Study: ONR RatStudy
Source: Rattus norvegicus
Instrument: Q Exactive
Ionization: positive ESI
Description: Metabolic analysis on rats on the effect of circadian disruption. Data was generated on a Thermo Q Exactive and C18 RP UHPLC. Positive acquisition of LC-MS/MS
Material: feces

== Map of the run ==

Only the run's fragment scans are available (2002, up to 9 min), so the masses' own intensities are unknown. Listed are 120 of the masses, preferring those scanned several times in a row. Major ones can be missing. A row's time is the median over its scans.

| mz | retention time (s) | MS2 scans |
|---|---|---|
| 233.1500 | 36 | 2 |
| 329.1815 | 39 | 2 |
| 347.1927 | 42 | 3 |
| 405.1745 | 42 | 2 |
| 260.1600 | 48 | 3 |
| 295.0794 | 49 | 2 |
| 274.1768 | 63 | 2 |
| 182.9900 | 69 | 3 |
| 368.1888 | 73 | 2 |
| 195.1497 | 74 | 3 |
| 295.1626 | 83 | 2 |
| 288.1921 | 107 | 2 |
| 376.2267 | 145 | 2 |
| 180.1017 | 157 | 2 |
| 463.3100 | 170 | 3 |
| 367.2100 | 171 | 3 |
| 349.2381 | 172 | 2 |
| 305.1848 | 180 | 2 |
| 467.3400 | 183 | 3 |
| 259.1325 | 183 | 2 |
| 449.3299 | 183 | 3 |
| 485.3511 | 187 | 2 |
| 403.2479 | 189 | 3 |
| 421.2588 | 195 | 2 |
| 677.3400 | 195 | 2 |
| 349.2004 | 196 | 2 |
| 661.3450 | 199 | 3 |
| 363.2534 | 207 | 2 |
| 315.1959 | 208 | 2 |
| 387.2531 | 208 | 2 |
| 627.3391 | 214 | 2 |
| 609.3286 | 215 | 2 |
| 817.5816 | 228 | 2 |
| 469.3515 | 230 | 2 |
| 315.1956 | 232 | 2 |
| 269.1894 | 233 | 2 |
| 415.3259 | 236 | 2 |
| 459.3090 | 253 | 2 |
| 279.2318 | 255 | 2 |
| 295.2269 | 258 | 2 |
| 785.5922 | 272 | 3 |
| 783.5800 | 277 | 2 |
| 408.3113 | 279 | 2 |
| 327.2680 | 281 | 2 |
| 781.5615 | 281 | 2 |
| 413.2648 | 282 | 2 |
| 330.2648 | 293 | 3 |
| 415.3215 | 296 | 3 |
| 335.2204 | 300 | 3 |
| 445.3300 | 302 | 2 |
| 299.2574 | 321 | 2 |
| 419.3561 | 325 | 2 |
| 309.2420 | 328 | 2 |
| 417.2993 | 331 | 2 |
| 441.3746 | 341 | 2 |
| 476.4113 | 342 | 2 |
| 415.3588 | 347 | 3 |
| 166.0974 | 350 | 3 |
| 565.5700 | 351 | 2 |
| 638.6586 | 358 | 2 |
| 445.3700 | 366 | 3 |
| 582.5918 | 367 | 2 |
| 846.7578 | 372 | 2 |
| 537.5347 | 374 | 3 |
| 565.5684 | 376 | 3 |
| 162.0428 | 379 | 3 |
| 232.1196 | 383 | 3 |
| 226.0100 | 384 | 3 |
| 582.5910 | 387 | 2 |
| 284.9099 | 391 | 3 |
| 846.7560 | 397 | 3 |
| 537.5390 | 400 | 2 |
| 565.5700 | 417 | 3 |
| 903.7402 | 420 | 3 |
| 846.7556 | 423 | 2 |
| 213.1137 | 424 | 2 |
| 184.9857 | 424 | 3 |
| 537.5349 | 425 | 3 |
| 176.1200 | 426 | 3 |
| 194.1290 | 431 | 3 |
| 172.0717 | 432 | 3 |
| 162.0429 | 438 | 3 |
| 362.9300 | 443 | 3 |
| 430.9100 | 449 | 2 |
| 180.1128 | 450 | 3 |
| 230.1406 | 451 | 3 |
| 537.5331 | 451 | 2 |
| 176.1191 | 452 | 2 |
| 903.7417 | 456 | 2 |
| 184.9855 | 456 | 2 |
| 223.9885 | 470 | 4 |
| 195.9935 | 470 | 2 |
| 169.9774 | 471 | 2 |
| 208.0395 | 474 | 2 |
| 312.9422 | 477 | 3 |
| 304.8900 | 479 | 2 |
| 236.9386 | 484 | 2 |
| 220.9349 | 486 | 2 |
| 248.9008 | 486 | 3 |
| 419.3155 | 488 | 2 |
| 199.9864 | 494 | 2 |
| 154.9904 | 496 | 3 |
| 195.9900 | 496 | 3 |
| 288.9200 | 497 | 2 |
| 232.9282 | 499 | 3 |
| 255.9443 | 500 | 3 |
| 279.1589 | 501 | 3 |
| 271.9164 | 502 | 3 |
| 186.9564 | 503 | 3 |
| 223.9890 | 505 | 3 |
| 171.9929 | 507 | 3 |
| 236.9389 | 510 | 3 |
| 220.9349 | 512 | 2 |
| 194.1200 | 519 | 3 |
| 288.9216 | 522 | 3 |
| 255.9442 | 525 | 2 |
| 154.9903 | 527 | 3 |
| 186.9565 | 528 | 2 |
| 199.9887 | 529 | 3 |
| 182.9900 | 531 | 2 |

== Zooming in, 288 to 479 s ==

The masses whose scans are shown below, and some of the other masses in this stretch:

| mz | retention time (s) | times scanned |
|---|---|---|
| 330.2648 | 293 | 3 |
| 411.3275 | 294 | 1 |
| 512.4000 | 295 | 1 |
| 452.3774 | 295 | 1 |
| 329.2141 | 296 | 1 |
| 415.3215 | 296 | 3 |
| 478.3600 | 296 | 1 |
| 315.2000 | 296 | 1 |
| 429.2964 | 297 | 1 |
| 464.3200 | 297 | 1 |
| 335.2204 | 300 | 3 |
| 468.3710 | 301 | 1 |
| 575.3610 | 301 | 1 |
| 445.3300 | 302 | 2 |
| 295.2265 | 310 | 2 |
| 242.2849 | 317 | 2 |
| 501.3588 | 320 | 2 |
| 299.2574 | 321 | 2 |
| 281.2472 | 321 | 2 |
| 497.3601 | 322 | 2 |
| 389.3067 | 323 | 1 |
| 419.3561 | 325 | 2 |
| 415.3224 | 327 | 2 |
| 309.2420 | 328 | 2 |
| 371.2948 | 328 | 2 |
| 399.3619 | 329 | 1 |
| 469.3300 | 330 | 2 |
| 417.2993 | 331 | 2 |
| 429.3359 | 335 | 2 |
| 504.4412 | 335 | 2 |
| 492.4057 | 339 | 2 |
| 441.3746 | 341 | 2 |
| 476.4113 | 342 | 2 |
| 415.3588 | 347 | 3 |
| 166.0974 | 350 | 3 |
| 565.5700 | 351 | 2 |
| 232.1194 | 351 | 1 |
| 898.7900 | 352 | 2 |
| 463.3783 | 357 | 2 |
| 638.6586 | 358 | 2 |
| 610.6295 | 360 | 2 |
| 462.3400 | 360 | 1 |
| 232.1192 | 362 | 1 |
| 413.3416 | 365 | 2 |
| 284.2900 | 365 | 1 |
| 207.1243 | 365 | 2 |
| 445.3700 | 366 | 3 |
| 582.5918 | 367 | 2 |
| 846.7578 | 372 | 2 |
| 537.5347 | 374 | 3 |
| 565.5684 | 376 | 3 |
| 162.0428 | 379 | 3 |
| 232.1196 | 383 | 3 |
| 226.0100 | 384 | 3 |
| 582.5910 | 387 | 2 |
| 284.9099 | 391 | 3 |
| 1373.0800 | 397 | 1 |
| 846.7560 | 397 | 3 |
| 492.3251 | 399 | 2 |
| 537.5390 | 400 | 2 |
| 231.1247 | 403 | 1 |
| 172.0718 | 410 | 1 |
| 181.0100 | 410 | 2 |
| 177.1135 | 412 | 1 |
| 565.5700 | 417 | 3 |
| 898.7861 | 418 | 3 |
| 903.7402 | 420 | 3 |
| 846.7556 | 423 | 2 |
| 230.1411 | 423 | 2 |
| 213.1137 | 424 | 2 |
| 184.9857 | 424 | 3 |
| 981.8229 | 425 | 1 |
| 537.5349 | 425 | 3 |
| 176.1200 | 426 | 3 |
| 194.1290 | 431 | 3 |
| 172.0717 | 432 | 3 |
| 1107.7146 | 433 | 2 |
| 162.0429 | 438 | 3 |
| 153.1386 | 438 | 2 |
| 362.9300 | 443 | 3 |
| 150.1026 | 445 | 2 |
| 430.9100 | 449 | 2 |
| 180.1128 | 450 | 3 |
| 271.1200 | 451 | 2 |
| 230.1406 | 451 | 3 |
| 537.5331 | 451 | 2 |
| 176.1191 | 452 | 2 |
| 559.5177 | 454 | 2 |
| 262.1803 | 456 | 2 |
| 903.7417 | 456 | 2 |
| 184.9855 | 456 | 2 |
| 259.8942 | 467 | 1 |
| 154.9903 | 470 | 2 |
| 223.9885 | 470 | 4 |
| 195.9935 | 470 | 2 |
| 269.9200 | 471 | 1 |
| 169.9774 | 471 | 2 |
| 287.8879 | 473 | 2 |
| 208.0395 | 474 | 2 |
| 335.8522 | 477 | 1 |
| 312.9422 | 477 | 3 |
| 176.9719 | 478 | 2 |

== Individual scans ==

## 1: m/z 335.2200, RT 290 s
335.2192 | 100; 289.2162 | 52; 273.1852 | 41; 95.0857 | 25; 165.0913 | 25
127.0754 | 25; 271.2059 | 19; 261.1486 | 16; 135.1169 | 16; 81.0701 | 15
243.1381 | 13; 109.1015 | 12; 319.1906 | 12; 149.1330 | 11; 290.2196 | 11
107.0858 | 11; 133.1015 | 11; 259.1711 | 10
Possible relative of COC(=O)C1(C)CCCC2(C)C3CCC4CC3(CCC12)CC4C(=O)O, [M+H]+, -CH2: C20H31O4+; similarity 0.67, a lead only. Formula candidates: C20H31O4+, score 0.86. Assuming C20H31O4+: fragments: 319.1906 C19H27O4+, 289.2162 C19H29O2+, 273.1852 C18H25O2+, 271.2059 C19H27O+, 261.1486 C16H21O3+, 259.1711 C17H23O2+, 165.0913 C10H13O2+, 149.1330 C11H17+, 135.1169 C10H15+, 127.0754 C7H11O2+, 109.1015 C8H13+, 107.0858 C8H11+, 95.0857 C7H11+, 81.0701 C6H9+.

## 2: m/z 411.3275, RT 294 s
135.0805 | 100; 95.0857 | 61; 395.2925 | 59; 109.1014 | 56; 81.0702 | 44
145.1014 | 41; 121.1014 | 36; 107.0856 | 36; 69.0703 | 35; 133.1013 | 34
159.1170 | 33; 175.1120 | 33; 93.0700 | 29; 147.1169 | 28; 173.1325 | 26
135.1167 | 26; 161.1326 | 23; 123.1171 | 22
Ion formula probably C28H43O2+. This scan alone may not settle the call.
Annotated peaks:
69.0703 C5H9+
81.0702 C6H9+
93.0700 C7H9+
95.0857 C7H11+
107.0856 C8H11+
109.1014 C8H13+
123.1171 C9H15+
135.0805 C9H11O+
135.1167 C10H15+
145.1014 C11H13+
147.1169 C11H15+
159.1170 C12H15+
161.1326 C12H17+
173.1325 C13H17+
175.1120 C12H15O+
395.2925 C27H39O2+ (CH4 lost)
Chance of each structure for C28H42O2 [M+H]+:
beta-Tocotrienol, CC(C)=CCCC(C)=CCCC(C)=CCCC1(C)CCc2c(C)c(O)cc(C)c2O1 0.06
gamma-Tocotrienol, CC(C)=CCCC(C)=CCCC(C)=CCCC1(C)CCc2cc(O)c(C)c(C)c2O1 0.05
calicoferol D, CC(=CCC(C)C)C(C)C1CCC2C(CCc3cc(O)ccc3C)C(=O)CCC12C 0.03
something else 0.86

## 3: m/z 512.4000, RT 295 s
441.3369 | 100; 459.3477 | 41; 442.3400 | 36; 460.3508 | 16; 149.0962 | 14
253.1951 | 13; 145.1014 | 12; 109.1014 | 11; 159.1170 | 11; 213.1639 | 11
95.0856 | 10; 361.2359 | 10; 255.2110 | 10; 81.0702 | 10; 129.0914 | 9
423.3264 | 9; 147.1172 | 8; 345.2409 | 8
Low-mass fragments fit 159.1170 C12H15+, 147.1172 C11H15+, 145.1014 C11H13+, 129.0914 C7H13O2+, 109.1014 C8H13+, 95.0856 C7H11+, 81.0702 C6H9+.

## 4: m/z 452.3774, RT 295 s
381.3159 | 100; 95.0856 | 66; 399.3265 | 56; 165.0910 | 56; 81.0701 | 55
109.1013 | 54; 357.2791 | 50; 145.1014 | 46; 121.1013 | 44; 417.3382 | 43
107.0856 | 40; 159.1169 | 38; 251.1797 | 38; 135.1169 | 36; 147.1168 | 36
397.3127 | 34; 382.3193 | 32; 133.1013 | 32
Low-mass fragments fit 159.1169 C12H15+, 147.1168 C11H15+, 145.1014 C11H13+, 135.1169 C10H15+, 109.1013 C8H13+, 107.0856 C8H11+, 95.0856 C7H11+, 81.0701 C6H9+.

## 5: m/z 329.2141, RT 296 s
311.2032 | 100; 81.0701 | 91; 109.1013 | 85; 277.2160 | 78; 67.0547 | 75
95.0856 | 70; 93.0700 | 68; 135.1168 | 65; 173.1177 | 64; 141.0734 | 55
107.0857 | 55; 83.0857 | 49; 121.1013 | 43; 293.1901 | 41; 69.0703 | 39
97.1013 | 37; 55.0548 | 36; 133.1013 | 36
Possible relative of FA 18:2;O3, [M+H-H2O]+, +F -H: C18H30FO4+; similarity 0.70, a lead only. Formula candidates: C18H33O3S+, score 0.64. Assuming C18H33O3S+: peaks explained: 311.2032 C18H31O2S+, 277.2160 C18H29O2+, 173.1177 C9H17O3+, 141.0734 C8H13S+, 135.1168 C10H15+, 109.1013 C8H13+, 107.0857 C8H11+, 97.1013 C7H13+, 95.0856 C7H11+, 93.0700 C7H9+, 83.0857 C6H11+, 81.0701 C6H9+, 69.0703 C5H9+, 67.0547 C5H7+, 55.0548 C4H7+. Precursor loses H2O to 311.2032.

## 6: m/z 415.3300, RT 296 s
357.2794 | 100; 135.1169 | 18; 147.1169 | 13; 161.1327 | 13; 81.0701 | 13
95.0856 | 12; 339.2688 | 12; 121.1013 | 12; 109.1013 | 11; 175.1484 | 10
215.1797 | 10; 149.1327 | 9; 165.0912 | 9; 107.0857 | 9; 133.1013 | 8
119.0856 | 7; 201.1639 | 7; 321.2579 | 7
Formula candidates: C26H43N2O2+, score 0.21. Low-mass fragments fit 161.1327 C12H17+, 149.1327 C11H17+, 147.1169 C11H15+, 135.1169 C10H15+, 119.0856 C9H11+, 109.1013 C8H13+, 107.0857 C8H11+, 95.0856 C7H11+, 81.0701 C6H9+.

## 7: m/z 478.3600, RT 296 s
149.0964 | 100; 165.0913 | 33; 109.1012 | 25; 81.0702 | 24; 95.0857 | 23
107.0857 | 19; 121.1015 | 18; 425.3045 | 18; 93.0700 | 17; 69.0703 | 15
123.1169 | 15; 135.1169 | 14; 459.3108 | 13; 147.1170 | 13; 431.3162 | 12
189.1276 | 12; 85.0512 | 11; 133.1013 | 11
Low-mass fragments fit 147.1170 C11H15+, 135.1169 C10H15+, 123.1169 C9H15+, 109.1012 C8H13+, 107.0857 C8H11+, 95.0857 C7H11+, 93.0700 C7H9+, 81.0702 C6H9+, 69.0703 C5H9+.

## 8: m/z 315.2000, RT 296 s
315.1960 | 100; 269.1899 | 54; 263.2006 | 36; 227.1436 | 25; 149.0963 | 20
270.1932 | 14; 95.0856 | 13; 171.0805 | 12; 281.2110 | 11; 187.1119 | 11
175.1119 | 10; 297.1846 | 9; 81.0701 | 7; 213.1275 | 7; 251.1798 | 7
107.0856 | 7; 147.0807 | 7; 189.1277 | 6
Low-mass fragments fit 107.0856 C8H11+, 95.0856 C7H11+, 81.0701 C6H9+.

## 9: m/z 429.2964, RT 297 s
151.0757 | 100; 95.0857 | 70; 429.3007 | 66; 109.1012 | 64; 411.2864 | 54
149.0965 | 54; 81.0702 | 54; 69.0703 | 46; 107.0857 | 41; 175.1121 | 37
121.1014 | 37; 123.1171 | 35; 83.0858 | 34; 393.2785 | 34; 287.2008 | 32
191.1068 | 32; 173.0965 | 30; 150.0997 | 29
Ion formula probably C25H42NaO4+. This scan alone may not settle the call.
Annotated peaks:
69.0703 C5H9+
81.0702 C6H9+
83.0858 C6H11+
95.0857 C7H11+
107.0857 C8H11+
109.1012 C8H13+
123.1171 C9H15+
149.0965 C10H13O+
151.0757 C9H11O2+
173.0965 C12H13O+
175.1121 C12H15O+
191.1068 C12H15O2+
287.2008 C19H27O2+
411.2864 C25H40NaO3+ (H2O lost)
429.3007 C25H42NaO4+ precursor

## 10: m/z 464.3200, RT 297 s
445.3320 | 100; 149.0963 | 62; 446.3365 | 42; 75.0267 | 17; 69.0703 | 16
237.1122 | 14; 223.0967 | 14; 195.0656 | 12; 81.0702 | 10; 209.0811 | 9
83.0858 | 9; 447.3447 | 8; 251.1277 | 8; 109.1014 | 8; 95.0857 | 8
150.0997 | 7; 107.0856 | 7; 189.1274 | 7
Ion formula probably C27H46NO3S+. This scan alone may not settle the call. Some main peaks are unassigned, so the spectrum may be mixed.

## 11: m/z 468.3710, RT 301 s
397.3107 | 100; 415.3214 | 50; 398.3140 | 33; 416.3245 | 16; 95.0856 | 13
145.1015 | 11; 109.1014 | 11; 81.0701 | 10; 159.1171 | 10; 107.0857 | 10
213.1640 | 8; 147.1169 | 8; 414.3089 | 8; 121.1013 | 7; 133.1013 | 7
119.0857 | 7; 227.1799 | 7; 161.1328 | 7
Putatively trihydroxycholestanoic acid (C27H46O5, [M+NH4]+): CC(CCCC(C)C1CCC2C3C(O)CC4CC(O)CCC4(C)C3CC(O)C12C)C(=O)O. Belongs to Lipids and lipid-like molecules > Steroids and steroid derivatives.
Annotated peaks:
81.0701 C6H9+
95.0856 C7H11+
107.0857 C8H11+
109.1014 C8H13+
119.0857 C9H11+
145.1015 C11H13+
147.1169 C11H15+
159.1171 C12H15+
161.1328 C12H17+
213.1640 C16H21+
227.1799 C17H23+
397.3107 C27H41O2+
415.3214 C27H43O3+ (2 H2O + NH3 lost)

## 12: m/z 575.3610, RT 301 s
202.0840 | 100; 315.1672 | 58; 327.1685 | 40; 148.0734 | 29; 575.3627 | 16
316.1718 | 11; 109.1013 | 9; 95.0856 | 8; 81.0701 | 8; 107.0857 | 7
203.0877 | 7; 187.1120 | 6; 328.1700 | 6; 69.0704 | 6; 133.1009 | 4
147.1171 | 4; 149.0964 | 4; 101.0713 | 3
Low-mass fragments fit 109.1013 C8H13+, 107.0857 C8H11+, 95.0856 C7H11+, 81.0701 C6H9+, 69.0704 C5H9+.

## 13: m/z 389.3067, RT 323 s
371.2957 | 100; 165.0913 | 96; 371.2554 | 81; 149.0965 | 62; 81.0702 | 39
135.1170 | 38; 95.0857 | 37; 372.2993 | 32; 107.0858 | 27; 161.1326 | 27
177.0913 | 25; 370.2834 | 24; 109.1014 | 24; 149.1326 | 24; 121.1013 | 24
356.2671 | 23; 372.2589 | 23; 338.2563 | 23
Ion formula C25H41O3+; adduct and structure open. Likely class: Steroids and steroid derivatives. This scan alone may not settle the call.
Annotated peaks:
81.0702 C6H9+
95.0857 C7H11+
107.0858 C8H11+
109.1014 C8H13+
135.1170 C10H15+
149.0965 C10H13O+
149.1326 C11H17+
161.1326 C12H17+
165.0913 C10H13O2+
177.0913 C11H13O2+
371.2957 C25H39O2+ (H2O lost)
Chance of each structure for C25H42O4 [M+H-H2O]+:
Methyl Deoxycholate, COC(=O)CCC(C)C1CCC2C3CCC4CC(O)CCC4(C)C3CC(O)C12C 0.20
COC1CCC2(C)C(CCC3C2CC(O)C2(C)C(C(C)CCC(=O)O)CCC32)C1 0.03
something else 0.77

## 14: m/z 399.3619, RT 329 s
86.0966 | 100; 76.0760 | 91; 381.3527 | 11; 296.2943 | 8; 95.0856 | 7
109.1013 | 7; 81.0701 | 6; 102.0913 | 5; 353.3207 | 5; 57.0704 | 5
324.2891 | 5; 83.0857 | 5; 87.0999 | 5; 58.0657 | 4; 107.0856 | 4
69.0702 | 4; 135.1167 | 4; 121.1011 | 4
Precursor loses H2O to 381.3527. Low-mass fragments fit 109.1013 C8H13+, 95.0856 C7H11+, 86.0966 C5H12N+, 81.0701 C6H9+, 76.0760 C3H10NO+, 57.0704 C4H9+. Possible markers: 86.0966 (leucine or isoleucine immonium).

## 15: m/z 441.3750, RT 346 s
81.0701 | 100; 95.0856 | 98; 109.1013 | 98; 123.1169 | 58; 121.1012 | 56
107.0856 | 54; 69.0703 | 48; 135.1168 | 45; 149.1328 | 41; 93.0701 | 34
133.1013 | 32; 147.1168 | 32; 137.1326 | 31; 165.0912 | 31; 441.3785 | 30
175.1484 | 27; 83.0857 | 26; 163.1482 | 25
Ion C30H49O2+, likely [M+H]+ of C30H48O2; structure open. Likely class: Prenol lipids.
Annotated peaks:
69.0703 C5H9+
81.0701 C6H9+
83.0857 C6H11+
93.0701 C7H9+
95.0856 C7H11+
107.0856 C8H11+
109.1013 C8H13+
123.1169 C9H15+
135.1168 C10H15+
137.1326 C10H17+
147.1168 C11H15+
149.1328 C11H17+
163.1482 C12H19+
165.0912 C10H13O2+
175.1484 C13H19+
441.3785 C30H49O2+ precursor
Chance of each structure for C30H48O2 [M+H]+:
allobetulone, CC1(C)CCC23CCC4(C)C(CCC5C6(C)CCC(=O)C(C)(C)C6CCC54C)C2C1OC3 0.08
Canophyllal, CC1C(=O)CCC2C1(C)CCC1C2(C)CCC2(C)C3CC(C)(C)CCC3(C=O)CCC12C 0.06
something else 0.86

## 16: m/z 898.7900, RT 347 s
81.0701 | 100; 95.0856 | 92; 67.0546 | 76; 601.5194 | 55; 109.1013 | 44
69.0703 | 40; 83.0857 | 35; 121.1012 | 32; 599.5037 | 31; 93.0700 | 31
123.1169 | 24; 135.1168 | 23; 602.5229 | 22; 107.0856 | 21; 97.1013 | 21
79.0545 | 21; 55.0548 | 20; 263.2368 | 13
triacylglycerol; TG 54:5; C57H100O6; [M+NH4]+.
Annotated peaks:
55.0548 C4H7+
67.0546 C5H7+
69.0703 C5H9+
79.0545 C6H7+
81.0701 C6H9+
83.0857 C6H11+
93.0700 C7H9+
95.0856 C7H11+
97.1013 C7H13+
107.0856 C8H11+
109.1013 C8H13+
123.1169 C9H15+
135.1168 C10H15+
263.2368 C18H31O+
599.5037 C39H67O4+
601.5194 C39H69O4+

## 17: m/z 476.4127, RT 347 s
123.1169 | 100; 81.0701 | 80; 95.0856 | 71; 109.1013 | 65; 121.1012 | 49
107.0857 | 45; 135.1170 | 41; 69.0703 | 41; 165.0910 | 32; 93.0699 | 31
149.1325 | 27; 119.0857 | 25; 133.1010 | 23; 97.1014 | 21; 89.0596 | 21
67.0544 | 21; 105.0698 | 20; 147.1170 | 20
Ion C30H54NO3+, likely [M+NH4]+ of C30H50O3; structure open. Likely class: Prenol lipids.
Annotated peaks:
67.0544 C5H7+
69.0703 C5H9+
81.0701 C6H9+
93.0699 C7H9+
95.0856 C7H11+
97.1014 C7H13+
105.0698 C8H9+
107.0857 C8H11+
109.1013 C8H13+
119.0857 C9H11+
123.1169 C9H15+
135.1170 C10H15+
147.1170 C11H15+
149.1325 C11H17+
165.0910 C10H13O2+

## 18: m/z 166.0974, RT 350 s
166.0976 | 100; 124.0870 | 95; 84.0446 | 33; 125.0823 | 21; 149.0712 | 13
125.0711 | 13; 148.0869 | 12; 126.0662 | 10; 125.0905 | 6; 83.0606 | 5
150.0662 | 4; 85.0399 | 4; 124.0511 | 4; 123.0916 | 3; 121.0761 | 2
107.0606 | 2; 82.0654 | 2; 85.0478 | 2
Ion formula C8H12N3O+; adduct and structure open.
Annotated peaks:
83.0606 C4H7N2+ (C4H5NO lost)
84.0446 C4H6NO+ (C4H6N2 lost)
85.0399 C3H5N2O+ (C5H7N lost)
124.0870 C6H10N3+ (C2H2O lost)
125.0711 C6H9N2O+ (C2H3N lost)
126.0662 C5H8N3O+ (C3H4 lost)
148.0869 C8H10N3+ (H2O lost)
149.0712 C8H9N2O+ (NH3 lost)
150.0662 C7H8N3O+ (CH4 lost)
166.0976 C8H12N3O+ precursor

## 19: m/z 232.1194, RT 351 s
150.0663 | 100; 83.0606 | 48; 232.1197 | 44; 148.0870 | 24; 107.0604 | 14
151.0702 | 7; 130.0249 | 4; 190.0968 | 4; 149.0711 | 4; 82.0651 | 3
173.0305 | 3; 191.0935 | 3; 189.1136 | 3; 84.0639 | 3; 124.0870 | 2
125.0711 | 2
Ion C11H14N5O+, likely [M+H]+ of C11H13N5O; structure open.
Annotated peaks:
83.0606 C4H7N2+
107.0604 C6H7N2+
148.0870 C8H10N3+ (C3H4N2O lost)
150.0663 C7H8N3O+ (C4H6N2 lost)
190.0968 C10H12N3O+ (CH2N2 lost)
232.1197 C11H14N5O+ precursor

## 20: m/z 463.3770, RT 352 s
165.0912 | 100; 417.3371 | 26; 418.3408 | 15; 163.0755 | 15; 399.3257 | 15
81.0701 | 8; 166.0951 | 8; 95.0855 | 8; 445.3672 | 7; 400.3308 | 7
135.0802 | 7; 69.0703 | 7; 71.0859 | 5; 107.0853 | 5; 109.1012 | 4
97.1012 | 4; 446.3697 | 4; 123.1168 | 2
Ion formula C29H51O4+; adduct and structure open.
Annotated peaks:
69.0703 C5H9+
71.0859 C5H11+
81.0701 C6H9+
95.0855 C7H11+
97.1012 C7H13+
107.0853 C8H11+
109.1012 C8H13+
135.0802 C9H11O+
163.0755 C10H11O2+
165.0912 C10H13O2+
399.3257 C27H43O2+
417.3371 C27H45O3+ (C2H6O lost)
445.3672 C29H49O3+ (H2O lost)

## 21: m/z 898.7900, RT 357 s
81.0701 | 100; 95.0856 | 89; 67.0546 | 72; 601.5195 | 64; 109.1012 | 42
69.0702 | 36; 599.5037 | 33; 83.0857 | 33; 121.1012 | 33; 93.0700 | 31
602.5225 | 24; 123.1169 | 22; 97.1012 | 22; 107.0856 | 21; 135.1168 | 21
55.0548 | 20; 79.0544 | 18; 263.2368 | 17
Level 3: TG 54:5 | C57H100O6 | [M+NH4]+.
Annotated peaks:
55.0548 C4H7+
67.0546 C5H7+
69.0702 C5H9+
79.0544 C6H7+
81.0701 C6H9+
83.0857 C6H11+
93.0700 C7H9+
95.0856 C7H11+
97.1012 C7H13+
107.0856 C8H11+
109.1012 C8H13+
123.1169 C9H15+
135.1168 C10H15+
263.2368 C18H31O+
599.5037 C39H67O4+
601.5195 C39H69O4+

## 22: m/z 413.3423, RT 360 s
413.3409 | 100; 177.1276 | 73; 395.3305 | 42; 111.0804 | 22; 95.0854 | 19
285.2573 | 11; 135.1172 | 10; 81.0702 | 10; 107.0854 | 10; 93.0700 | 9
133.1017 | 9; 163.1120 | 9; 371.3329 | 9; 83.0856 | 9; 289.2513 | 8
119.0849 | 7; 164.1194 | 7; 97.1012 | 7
Ion formula C28H45O2+; adduct and structure open.
Annotated peaks:
81.0702 C6H9+
83.0856 C6H11+
93.0700 C7H9+
95.0854 C7H11+
97.1012 C7H13+
107.0854 C8H11+
111.0804 C7H11O+
119.0849 C9H11+
135.1172 C10H15+
163.1120 C11H15O+
177.1276 C12H17O+
285.2573 C21H33+
289.2513 C20H33O+
371.3329 C26H43O+ (C2H2O lost)
395.3305 C28H43O+ (H2O lost)
413.3409 C28H45O2+ precursor

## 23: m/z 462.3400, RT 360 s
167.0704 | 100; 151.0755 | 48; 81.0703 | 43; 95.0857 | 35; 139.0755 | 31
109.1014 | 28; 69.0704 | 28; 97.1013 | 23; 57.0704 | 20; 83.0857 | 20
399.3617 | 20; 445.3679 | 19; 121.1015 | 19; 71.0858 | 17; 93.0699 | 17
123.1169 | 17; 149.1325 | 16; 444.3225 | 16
Formula candidates: C24H48NO7+, score 0.16. Low-mass fragments fit 149.1325 C11H17+, 123.1169 C9H15+, 109.1014 C8H13+, 97.1013 C7H13+, 95.0857 C7H11+, 93.0699 C7H9+, 83.0857 C6H11+, 81.0703 C6H9+, 71.0858 C5H11+, 69.0704 C5H9+, 57.0704 C4H9+.

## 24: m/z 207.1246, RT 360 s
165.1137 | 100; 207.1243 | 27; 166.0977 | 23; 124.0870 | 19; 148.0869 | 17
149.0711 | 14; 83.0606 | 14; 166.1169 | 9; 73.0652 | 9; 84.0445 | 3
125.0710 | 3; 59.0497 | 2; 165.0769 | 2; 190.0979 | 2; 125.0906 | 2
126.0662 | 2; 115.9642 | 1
Ion C10H15N4O+, likely [M+H]+ of C10H14N4O; structure open.
Annotated peaks:
73.0652 C4H9O+
83.0606 C4H7N2+
124.0870 C6H10N3+ (C4H5NO lost)
148.0869 C8H10N3+ (C2H5NO lost)
149.0711 C8H9N2O+ (C2H6N2 lost)
165.1137 C8H13N4+ (C2H2O lost)
166.0977 C8H12N3O+ (C2H3N lost)
207.1243 C10H15N4O+ precursor

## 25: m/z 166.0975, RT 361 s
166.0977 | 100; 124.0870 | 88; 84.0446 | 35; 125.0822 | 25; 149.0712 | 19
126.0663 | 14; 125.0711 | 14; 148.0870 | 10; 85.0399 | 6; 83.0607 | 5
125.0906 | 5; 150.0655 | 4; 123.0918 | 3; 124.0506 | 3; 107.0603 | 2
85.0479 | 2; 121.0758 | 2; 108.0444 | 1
Ion formula C8H12N3O+; adduct and structure open.
Annotated peaks:
83.0607 C4H7N2+ (C4H5NO lost)
84.0446 C4H6NO+ (C4H6N2 lost)
85.0399 C3H5N2O+ (C5H7N lost)
124.0870 C6H10N3+ (C2H2O lost)
125.0711 C6H9N2O+ (C2H3N lost)
126.0663 C5H8N3O+ (C3H4 lost)
148.0870 C8H10N3+ (H2O lost)
149.0712 C8H9N2O+ (NH3 lost)
150.0655 C7H8N3O+ (CH4 lost)
166.0977 C8H12N3O+ precursor

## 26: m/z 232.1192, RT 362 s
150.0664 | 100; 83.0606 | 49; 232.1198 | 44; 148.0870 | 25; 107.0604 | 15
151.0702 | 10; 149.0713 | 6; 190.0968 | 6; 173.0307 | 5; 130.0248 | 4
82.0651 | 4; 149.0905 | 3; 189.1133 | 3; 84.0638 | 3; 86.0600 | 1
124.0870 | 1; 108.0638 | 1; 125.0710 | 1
Ion C11H14N5O+, likely [M+H]+ of C11H13N5O; structure open.
Annotated peaks:
83.0606 C4H7N2+
107.0604 C6H7N2+
148.0870 C8H10N3+ (C3H4N2O lost)
149.0713 C8H9N2O+ (C3H5N3 lost)
150.0664 C7H8N3O+ (C4H6N2 lost)
190.0968 C10H12N3O+ (CH2N2 lost)
232.1198 C11H14N5O+ precursor

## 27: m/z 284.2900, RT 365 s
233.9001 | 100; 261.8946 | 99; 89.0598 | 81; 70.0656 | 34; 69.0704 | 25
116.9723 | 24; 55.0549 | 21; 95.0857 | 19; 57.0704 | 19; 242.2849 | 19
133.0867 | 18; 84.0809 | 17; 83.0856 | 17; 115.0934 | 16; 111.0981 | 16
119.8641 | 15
Low-mass fragments fit 84.0809 C5H10N+, 83.0856 C6H11+, 70.0656 C4H8N+, 69.0704 C5H9+, 57.0704 C4H9+, 55.0549 C4H7+. Possible markers: 84.0809 (lysine or pipecolate immonium), 70.0656 (proline immonium).

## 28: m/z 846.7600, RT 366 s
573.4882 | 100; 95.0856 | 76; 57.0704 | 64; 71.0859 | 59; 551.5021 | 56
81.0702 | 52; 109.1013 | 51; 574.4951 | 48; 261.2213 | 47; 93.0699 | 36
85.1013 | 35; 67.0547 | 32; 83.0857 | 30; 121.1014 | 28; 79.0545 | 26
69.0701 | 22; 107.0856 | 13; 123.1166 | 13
Ion formula probably C53H100NO6+.
Annotated peaks:
57.0704 C4H9+
67.0547 C5H7+
69.0701 C5H9+
71.0859 C5H11+
79.0545 C6H7+
81.0702 C6H9+
83.0857 C6H11+
85.1013 C6H13+
93.0699 C7H9+
95.0856 C7H11+
107.0856 C8H11+
109.1013 C8H13+
123.1166 C9H15+
261.2213 C18H29O+
551.5021 C35H67O4+
573.4882 C37H65O4+
574.4951 C37H66O4+•

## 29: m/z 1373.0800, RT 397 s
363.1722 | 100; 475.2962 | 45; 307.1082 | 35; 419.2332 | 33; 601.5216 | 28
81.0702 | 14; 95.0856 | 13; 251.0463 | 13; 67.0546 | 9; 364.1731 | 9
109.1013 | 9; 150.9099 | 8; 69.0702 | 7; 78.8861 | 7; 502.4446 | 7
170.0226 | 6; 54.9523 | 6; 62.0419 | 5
Low-mass fragments fit 109.1013 C8H13+, 95.0856 C7H11+, 81.0702 C6H9+, 69.0702 C5H9+, 67.0546 C5H7+.

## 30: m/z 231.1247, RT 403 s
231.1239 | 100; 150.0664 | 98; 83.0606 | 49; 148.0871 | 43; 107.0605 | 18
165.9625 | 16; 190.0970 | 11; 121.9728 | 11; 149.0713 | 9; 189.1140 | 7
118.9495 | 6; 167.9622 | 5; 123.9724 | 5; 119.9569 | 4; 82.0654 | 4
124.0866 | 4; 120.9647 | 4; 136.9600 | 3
Ion formula C12H15N4O+; adduct and structure open. This ion alone may not settle the call.
Annotated peaks:
83.0606 C4H7N2+
107.0605 C6H7N2+
148.0871 C8H10N3+ (C4H5NO lost)
149.0713 C8H9N2O+ (C4H6N2 lost)
150.0664 C7H8N3O+ (C5H7N lost)
189.1140 C10H13N4+ (C2H2O lost)
190.0970 C10H12N3O+ (C2H3N lost)
231.1239 C12H15N4O+ precursor

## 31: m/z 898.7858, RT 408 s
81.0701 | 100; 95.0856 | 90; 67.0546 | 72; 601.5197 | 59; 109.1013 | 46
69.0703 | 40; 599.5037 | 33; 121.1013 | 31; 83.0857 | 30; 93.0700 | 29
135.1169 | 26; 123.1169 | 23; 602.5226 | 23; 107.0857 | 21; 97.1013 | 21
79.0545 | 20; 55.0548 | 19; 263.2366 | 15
Level 3: TG 54:5 | C57H100O6 | [M+NH4]+.
Annotated peaks:
55.0548 C4H7+
67.0546 C5H7+
69.0703 C5H9+
79.0545 C6H7+
81.0701 C6H9+
83.0857 C6H11+
93.0700 C7H9+
95.0856 C7H11+
97.1013 C7H13+
107.0857 C8H11+
109.1013 C8H13+
123.1169 C9H15+
135.1169 C10H15+
263.2366 C18H31O+
599.5037 C39H67O4+
601.5197 C39H69O4+

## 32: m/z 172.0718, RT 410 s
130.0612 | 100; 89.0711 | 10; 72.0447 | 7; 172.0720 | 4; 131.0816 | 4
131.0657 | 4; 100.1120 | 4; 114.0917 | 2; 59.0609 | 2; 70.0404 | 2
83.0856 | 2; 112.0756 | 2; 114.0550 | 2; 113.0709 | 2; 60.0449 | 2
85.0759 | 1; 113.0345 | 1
Ion C6H10N3O3+, likely [M+H]+ of C6H9N3O3; structure open.
Annotated peaks:
72.0447 C3H6NO+
89.0711 C3H9N2O+ (C3HNO2 lost)
130.0612 C4H8N3O2+ (C2H2O lost)
172.0720 C6H10N3O3+ precursor
Chance of each structure for C6H9N3O3 [M+H]+:
CC(=O)NC1CNC(=O)NC1=O (in silico) 0.09
N-(4-methyl-2,5-dioxoimidazolidin-4-yl)acetamide, CC(=O)NC1(C)NC(=O)NC1=O 0.08
N-[(2,5-dioxoimidazolidin-4-yl)methyl]acetamide, CC(=O)NCC1NC(=O)NC1=O 0.07
N-(3-methyl-2,5-dioxoimidazolidin-4-yl)acetamide, CC(=O)NC1C(=O)NC(=O)N1C 0.05
something else 0.71

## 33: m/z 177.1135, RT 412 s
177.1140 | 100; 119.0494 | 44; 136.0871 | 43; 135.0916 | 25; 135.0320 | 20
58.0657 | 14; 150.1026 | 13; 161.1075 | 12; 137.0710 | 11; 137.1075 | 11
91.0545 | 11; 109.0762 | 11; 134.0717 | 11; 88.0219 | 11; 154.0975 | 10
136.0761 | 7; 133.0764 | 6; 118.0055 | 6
Ion formula C9H13N4+; adduct and structure open.
Annotated peaks:
58.0657 C3H8N+
91.0545 C7H7+ (C2H6N4 lost)
109.0762 C6H9N2+ (C3H4N2 lost)
133.0764 C8H9N2+ (CH4N2 lost)
134.0717 C7H8N3+ (C2H5N lost)
135.0916 C8H11N2+ (CH2N2 lost)
136.0871 C7H10N3+ (C2H3N lost)
137.1075 C8H13N2+ (CN2 lost)
150.1026 C8H12N3+ (HCN lost)
177.1140 C9H13N4+ precursor

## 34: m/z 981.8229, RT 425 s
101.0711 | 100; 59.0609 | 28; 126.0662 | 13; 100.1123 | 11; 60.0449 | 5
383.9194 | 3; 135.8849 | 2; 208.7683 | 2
Low-mass fragments fit 101.0711 C4H9N2O+, 100.1123 C6H14N+, 60.0449 C2H6NO+, 59.0609 C2H7N2+.

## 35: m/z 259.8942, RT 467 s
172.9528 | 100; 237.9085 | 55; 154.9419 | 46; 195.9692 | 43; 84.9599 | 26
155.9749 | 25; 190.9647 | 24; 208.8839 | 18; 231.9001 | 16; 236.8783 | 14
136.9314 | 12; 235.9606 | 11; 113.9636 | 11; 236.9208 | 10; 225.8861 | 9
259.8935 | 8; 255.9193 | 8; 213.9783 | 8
Reads as inorganic or metal-containing ion.

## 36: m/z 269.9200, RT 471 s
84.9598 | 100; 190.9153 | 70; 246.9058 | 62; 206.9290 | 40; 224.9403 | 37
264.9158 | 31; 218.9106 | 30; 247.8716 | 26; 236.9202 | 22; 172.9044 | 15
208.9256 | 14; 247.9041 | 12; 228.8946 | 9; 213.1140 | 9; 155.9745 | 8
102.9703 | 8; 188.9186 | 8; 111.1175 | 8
Reads as inorganic or metal-containing ion.

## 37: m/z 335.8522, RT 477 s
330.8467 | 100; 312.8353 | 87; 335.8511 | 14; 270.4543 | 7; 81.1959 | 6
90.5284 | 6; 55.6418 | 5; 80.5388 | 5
Reads as inorganic or metal-containing ion. This scan alone may not settle the call.

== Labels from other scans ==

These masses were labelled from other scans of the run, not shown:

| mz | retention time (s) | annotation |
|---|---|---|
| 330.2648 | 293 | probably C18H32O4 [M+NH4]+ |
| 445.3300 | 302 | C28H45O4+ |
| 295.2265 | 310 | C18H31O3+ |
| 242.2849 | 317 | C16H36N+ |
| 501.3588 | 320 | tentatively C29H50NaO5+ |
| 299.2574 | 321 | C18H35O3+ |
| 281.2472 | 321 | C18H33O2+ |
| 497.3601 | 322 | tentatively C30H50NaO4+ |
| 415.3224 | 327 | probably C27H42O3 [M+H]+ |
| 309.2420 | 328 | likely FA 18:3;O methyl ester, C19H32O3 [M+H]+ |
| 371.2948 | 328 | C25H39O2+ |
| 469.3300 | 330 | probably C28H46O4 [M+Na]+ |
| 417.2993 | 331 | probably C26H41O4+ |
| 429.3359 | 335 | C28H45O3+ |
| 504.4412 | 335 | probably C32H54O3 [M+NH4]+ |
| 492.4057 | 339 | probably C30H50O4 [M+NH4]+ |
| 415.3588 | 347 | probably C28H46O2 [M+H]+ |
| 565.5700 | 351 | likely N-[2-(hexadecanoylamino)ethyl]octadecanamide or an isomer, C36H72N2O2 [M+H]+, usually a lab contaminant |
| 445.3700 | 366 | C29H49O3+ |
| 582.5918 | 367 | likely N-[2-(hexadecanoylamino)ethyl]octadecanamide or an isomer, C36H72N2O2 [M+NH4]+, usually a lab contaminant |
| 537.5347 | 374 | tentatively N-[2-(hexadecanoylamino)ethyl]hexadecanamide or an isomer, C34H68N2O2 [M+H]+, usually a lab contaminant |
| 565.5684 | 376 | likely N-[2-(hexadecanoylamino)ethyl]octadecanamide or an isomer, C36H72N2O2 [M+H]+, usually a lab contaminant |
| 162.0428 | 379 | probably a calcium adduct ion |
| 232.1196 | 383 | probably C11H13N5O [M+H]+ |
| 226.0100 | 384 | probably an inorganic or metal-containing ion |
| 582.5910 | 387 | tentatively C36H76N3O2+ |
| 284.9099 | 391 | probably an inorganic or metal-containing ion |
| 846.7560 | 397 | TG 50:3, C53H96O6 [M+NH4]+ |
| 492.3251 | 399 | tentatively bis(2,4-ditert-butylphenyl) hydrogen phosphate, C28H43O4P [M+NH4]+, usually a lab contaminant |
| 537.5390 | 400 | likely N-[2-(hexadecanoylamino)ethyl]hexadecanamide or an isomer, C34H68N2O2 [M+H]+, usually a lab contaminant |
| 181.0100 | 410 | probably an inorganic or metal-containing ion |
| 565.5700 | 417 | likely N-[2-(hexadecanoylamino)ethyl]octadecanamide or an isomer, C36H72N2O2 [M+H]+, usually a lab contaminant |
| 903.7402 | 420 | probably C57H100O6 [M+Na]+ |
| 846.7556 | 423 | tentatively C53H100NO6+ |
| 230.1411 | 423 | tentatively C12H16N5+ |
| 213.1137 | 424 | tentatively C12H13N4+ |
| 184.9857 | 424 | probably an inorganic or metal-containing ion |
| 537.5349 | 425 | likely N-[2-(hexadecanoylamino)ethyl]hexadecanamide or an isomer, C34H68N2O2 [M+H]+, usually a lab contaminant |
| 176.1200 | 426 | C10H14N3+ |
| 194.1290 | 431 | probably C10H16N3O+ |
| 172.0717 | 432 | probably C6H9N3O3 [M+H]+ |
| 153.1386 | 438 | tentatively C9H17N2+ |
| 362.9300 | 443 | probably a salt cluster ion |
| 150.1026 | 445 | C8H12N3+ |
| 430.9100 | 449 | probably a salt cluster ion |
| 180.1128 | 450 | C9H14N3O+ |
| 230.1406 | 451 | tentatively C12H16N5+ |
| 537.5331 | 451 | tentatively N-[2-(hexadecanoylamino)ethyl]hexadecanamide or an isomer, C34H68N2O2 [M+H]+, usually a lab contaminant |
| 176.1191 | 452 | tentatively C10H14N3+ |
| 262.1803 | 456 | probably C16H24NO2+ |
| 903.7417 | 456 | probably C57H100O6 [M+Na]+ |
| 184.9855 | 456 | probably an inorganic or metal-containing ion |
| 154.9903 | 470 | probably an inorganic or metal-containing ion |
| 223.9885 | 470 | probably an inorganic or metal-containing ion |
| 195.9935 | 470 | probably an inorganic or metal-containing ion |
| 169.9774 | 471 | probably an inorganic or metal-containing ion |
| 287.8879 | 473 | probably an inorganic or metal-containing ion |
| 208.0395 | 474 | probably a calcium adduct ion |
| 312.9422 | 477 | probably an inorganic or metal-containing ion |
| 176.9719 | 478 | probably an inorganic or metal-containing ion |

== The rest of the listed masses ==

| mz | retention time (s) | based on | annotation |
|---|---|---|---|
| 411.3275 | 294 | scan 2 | tentatively C28H43O2+ |
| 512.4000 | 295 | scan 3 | unknown |
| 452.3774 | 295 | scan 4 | unknown |
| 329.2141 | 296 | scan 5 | unknown |
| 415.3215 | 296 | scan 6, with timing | probably [M+H-2H2O]+ of the molecule that gives 468.3710 (putatively trihydroxycholestanoic acid) |
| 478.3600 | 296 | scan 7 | unknown |
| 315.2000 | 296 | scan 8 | unknown |
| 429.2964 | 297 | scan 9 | tentatively C25H42NaO4+ |
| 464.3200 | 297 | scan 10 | tentatively C27H46NO3S+ (the spectrum may be mixed) |
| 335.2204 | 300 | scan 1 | unknown |
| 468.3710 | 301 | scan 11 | putatively trihydroxycholestanoic acid, C27H46O5 [M+NH4]+ |
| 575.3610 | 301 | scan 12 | unknown |
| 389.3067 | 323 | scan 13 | probably C25H41O3+ |
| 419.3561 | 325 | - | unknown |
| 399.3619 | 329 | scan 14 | unknown |
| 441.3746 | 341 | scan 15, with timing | probably [M+H-H2O]+ of the molecule that gives 476.4113 (C30H50O3) |
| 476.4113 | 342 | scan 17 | probably C30H50O3 [M+NH4]+ |
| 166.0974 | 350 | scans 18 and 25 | C8H12N3O+ |
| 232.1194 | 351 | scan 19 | probably C11H13N5O [M+H]+ |
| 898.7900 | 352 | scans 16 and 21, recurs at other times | TG 54:5, C57H100O6 [M+NH4]+ (perhaps background, or a peak's tail) |
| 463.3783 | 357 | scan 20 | C29H51O4+ |
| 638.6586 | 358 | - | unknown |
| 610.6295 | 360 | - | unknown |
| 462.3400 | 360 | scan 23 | unknown |
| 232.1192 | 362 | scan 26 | probably C11H13N5O [M+H]+ |
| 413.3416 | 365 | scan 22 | C28H45O2+ |
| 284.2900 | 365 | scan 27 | unknown |
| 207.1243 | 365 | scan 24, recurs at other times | probably C10H14N4O [M+H]+ (perhaps background, or a peak's tail) |
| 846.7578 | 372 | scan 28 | tentatively C53H100NO6+ |
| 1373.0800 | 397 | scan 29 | unknown |
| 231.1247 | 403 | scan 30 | probably C12H15N4O+ |
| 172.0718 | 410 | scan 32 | probably C6H9N3O3 [M+H]+ |
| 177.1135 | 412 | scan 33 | C9H13N4+ |
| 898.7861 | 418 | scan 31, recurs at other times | TG 54:5, C57H100O6 [M+NH4]+ (perhaps background, or a peak's tail) |
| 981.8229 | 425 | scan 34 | unknown |
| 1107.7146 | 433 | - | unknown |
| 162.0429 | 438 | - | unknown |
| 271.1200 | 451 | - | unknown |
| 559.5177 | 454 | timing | probably [M+Na]+ of the molecule that gives 537.5331 (tentatively N-[2-(hexadecanoylamino)ethyl]hexadecanamide or an isomer), usually a lab contaminant |
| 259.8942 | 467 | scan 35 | probably an inorganic or metal-containing ion |
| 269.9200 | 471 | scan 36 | probably an inorganic or metal-containing ion |
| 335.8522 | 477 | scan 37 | probably an inorganic or metal-containing ion |

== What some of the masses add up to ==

- At 301 s, 2 masses probably come from one molecule, putatively trihydroxycholestanoic acid (C27H46O5): 468.3710 [M+NH4]+ and 415.3215 [M+H-2H2O]+.
- At 342 s, 2 masses probably come from one molecule, C30H50O3: 476.4113 [M+NH4]+ and 441.3746 [M+H-H2O]+.
- At 451 s, 2 masses probably come from one molecule, tentatively N-[2-(hexadecanoylamino)ethyl]hexadecanamide or an isomer (C34H68N2O2), usually a lab contaminant: 537.5331 [M+H]+ and 559.5177 [M+Na]+.